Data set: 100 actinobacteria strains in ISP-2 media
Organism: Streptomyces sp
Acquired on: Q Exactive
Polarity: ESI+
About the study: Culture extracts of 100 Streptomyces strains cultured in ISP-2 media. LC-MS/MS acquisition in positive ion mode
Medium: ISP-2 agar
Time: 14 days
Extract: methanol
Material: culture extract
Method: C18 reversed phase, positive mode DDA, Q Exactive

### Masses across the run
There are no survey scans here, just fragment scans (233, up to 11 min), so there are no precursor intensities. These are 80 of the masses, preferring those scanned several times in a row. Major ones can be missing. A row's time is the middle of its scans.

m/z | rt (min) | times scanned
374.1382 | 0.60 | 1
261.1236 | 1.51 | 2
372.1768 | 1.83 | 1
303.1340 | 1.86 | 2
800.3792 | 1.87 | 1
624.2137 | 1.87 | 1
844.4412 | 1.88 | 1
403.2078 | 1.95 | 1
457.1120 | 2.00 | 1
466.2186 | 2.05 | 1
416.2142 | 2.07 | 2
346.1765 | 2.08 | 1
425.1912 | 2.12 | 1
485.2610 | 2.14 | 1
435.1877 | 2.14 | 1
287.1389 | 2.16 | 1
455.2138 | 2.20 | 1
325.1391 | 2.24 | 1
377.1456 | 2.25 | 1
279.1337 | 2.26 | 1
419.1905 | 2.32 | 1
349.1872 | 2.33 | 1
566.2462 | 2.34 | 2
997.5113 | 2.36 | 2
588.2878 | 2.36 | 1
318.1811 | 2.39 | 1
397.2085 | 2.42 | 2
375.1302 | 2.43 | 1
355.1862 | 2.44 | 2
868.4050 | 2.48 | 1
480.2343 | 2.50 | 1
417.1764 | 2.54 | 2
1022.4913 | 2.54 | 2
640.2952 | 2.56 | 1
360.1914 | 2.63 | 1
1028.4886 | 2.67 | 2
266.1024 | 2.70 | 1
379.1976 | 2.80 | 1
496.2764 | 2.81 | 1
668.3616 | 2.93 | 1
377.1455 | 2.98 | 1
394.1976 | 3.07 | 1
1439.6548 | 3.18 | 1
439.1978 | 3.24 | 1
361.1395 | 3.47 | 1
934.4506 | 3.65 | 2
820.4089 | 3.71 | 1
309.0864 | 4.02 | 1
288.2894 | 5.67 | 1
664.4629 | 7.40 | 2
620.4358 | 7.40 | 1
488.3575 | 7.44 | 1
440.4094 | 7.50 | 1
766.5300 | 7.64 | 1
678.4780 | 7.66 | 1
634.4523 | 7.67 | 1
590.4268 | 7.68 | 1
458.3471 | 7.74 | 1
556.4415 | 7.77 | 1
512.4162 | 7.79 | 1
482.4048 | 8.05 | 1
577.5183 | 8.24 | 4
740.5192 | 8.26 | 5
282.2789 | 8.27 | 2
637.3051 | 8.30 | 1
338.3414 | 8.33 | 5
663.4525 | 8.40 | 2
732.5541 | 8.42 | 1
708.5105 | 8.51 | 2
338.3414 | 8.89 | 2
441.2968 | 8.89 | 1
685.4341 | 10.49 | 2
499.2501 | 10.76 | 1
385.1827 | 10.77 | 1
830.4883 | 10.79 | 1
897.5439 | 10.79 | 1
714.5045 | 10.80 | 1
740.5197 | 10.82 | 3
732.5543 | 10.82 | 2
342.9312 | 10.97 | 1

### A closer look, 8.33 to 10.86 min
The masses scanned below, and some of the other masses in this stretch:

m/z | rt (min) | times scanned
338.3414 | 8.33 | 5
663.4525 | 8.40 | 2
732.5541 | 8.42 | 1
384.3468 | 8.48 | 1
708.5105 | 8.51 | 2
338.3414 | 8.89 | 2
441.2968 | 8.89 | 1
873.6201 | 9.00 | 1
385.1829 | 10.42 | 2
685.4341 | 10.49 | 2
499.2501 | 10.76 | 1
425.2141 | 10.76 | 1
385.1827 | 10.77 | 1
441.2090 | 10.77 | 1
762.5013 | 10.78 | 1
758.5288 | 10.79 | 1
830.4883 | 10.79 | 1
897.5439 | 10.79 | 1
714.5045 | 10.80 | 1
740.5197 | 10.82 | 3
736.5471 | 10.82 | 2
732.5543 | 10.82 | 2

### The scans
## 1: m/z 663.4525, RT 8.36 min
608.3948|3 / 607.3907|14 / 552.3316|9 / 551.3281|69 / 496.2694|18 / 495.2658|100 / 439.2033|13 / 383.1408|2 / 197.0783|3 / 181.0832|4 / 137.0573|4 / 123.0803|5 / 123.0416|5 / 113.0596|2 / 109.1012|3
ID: [M+H]+ of C42H63O4P. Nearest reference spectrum Tris(2,4-di-tert-butylphenyl)phosphate, CC(C)(C)c1ccc(OP(=O)(Oc2ccc(C(C)(C)C)cc2C(C)(C)C)Oc2ccc(C(C)(C)C)cc2C(C)(C)C)c(C(C)(C)C)c1; the fit is partial, so an isomer is as likely.
Peak assignments: 607.3907 = C38H56O4P+ (C4H8 lost) | 551.3281 = C34H48O4P+ | 495.2658 = C30H40O4P+ | 439.2033 = C26H32O4P+ | 383.1408 = C22H24O4P+

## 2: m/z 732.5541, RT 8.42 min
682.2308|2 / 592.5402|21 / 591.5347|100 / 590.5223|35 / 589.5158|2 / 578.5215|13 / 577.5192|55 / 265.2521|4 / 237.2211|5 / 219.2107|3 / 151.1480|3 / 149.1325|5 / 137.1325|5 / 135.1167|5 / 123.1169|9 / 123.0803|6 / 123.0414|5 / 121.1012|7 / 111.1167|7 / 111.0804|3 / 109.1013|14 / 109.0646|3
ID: phosphatidylethanolamine; PE 35:1; C40H78NO8P; [M+H]+.
Peak assignments: 591.5347 = C38H71O4+ | 577.5192 = C37H69O4+ | 237.2211 = C16H29O+ | 149.1325 = C11H17+ | 137.1325 = C10H17+ | 135.1167 = C10H15+ | 123.1169 = C9H15+ | 123.0803 = C8H11O+ | 121.1012 = C9H13+ | 111.1167 = C8H15+ | 109.1013 = C8H13+

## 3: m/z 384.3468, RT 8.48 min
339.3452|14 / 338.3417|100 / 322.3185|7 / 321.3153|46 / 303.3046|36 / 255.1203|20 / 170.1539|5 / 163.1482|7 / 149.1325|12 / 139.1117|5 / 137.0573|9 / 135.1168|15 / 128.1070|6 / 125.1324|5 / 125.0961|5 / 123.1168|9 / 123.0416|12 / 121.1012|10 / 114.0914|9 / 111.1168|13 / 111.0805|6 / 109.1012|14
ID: Ion C23H46NO3+, likely [M+H]+ of C23H45NO3; structure open. Confidence 0.98.
Peak assignments: 338.3417 = C22H44NO+ (CH2O2 lost) | 321.3153 = C22H41O+ (CH5NO2 lost) | 303.3046 = C22H39+ | 170.1539 = C10H20NO+ | 163.1482 = C12H19+ | 149.1325 = C11H17+ | 139.1117 = C9H15O+ | 135.1168 = C10H15+ | 128.1070 = C7H14NO+ | 125.1324 = C9H17+ | 125.0961 = C8H13O+ | 123.1168 = C9H15+ | 121.1012 = C9H13+ | 114.0914 = C6H12NO+ | 111.1168 = C8H15+ | 111.0805 = C7H11O+ | 109.1012 = C8H13+

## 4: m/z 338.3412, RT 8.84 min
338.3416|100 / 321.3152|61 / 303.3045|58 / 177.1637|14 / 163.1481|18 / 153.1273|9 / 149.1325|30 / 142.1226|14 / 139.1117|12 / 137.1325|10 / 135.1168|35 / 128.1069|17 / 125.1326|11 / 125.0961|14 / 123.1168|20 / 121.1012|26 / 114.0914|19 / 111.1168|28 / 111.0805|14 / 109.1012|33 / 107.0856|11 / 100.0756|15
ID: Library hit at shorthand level: FA 22:1 amide | C22H43NO | [M+H]+. Belongs to fatty acid amide.
Peak assignments: 338.3416 = precursor | 321.3152 = C22H41O+ (NH3 lost) | 303.3045 = C22H39+ (H2O + NH3 lost) | 177.1637 = C13H21+ | 163.1481 = C12H19+ | 153.1273 = C10H17O+ | 149.1325 = C11H17+ | 142.1226 = C8H16NO+ | 139.1117 = C9H15O+ | 137.1325 = C10H17+ | 135.1168 = C10H15+ | 128.1069 = C7H14NO+ | 125.1326 = C9H17+ | 123.1168 = C9H15+ | 121.1012 = C9H13+ | 114.0914 = C6H12NO+ | 111.1168 = C8H15+ | 109.1012 = C8H13+

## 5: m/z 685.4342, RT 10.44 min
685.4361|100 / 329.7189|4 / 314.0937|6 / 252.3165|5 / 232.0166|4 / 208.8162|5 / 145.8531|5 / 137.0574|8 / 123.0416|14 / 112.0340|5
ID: Ion formula probably C42H63NaO4P+. This ion alone may not settle the call.

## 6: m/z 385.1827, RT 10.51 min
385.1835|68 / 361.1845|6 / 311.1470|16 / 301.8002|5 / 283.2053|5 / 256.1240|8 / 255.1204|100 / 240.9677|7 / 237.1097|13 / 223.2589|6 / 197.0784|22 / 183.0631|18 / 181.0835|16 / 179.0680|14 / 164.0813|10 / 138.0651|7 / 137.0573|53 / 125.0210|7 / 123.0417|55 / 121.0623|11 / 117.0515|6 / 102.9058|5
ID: Ion formula probably C17H30NaO8+. Confidence 0.60.
Peak assignments: 385.1835 = precursor | 311.1470 = C14H24NaO6+ (C3H6O2 lost) | 255.1204 = C11H20NaO5+ | 237.1097 = C11H18NaO4+ | 197.0784 = C8H14NaO4+ | 183.0631 = C7H12NaO4+ | 181.0835 = C8H14NaO3+ | 179.0680 = C8H12NaO3+ | 137.0573 = C6H10NaO2+ | 125.0210 = C4H6NaO3+ | 123.0417 = C5H8NaO2+ | 121.0623 = C6H10NaO+

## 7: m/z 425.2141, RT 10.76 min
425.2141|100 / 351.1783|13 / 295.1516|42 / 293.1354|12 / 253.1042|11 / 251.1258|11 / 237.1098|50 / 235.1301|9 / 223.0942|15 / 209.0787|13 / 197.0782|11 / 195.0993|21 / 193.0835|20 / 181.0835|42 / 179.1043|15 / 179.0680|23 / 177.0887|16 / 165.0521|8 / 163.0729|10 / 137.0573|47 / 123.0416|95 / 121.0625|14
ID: Ion C20H34NaO8+, likely [M+Na]+ of C20H34O8; structure open. Confidence 0.92.
Peak assignments: 425.2141 = precursor | 351.1783 = C17H28NaO6+ (C3H6O2 lost) | 295.1516 = C14H24NaO5+ | 293.1354 = C14H22NaO5+ | 253.1042 = C11H18NaO5+ | 251.1258 = C12H20NaO4+ | 237.1098 = C11H18NaO4+ | 235.1301 = C12H20NaO3+ | 223.0942 = C10H16NaO4+ | 209.0787 = C9H14NaO4+ | 197.0782 = C8H14NaO4+ | 195.0993 = C9H16NaO3+ | 193.0835 = C9H14NaO3+ | 181.0835 = C8H14NaO3+ | 179.1043 = C9H16NaO2+ | 179.0680 = C8H12NaO3+ | 177.0887 = C9H14NaO2+ | 165.0521 = C7H10NaO3+ | 163.0729 = C8H12NaO2+ | 137.0573 = C6H10NaO2+ | 123.0416 = C5H8NaO2+ | 121.0625 = C6H10NaO+

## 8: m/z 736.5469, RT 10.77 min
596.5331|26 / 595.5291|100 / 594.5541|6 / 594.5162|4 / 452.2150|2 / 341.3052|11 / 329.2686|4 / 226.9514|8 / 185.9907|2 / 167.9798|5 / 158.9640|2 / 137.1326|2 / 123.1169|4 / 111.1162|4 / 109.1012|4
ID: Ion formula C39H79NO9P+; adduct and structure open. Confidence 0.95. Likely class: Glycerophospholipids.
Peak assignments: 595.5291 = C37H71O5+ | 341.3052 = C21H41O3+ | 329.2686 = C19H37O4+ | 111.1162 = C8H15+ | 109.1012 = C8H13+

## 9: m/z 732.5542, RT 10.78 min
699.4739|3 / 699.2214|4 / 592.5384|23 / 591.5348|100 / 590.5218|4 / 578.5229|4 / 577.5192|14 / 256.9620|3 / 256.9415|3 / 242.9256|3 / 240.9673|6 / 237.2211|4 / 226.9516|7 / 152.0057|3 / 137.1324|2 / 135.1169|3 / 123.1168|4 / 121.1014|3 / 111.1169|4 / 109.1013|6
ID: Level 3: PE 35:1 | C40H78NO8P | [M+H]+. Sum composition; the individual chains are not resolved.
Peak assignments: 591.5348 = C38H71O4+ | 577.5192 = C37H69O4+ | 111.1169 = C8H15+ | 109.1013 = C8H13+

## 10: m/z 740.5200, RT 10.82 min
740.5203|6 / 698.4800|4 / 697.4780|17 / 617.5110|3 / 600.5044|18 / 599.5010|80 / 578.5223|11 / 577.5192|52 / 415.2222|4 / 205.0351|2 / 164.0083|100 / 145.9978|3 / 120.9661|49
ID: Ion C39H76NNaO8P+, likely [M+Na]+ of C39H76NO8P; structure open. Confidence 0.92. Likely class: Glycerophospholipids.
Peak assignments: 740.5203 = precursor | 697.4780 = C37H71NaO8P+ (C2H5N lost) | 599.5010 = C37H68NaO4+ | 164.0083 = C2H8NNaO4P+

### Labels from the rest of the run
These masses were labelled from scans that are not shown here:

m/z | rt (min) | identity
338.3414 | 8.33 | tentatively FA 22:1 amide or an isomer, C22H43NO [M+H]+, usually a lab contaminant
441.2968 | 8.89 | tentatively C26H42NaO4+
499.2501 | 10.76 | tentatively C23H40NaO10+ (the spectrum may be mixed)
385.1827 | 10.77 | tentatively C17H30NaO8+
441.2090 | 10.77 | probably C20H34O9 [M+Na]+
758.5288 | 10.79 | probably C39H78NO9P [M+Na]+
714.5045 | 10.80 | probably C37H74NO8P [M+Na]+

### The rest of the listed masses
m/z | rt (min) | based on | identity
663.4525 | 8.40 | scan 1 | tentatively Tris(2,4-di-tert-butylphenyl)phosphate or an isomer, C42H63O4P [M+H]+, usually a lab contaminant
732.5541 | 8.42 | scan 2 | PE 35:1, C40H78NO8P [M+H]+
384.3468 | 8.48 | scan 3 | probably C23H45NO3 [M+H]+
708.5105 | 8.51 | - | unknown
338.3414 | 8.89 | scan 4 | putatively FA 22:1 amide, C22H43NO [M+H]+, usually a lab contaminant
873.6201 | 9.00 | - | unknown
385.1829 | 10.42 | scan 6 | tentatively C17H30NaO8+
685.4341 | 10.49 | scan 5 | tentatively C42H63NaO4P+
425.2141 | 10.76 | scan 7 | probably C20H34O8 [M+Na]+
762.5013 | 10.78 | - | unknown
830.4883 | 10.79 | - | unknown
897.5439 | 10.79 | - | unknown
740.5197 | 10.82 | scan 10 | probably C39H76NO8P [M+Na]+
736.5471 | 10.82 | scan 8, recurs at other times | C39H79NO9P+ (perhaps background, or a peak's tail)
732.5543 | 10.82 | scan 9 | PE 35:1, C40H78NO8P [M+H]+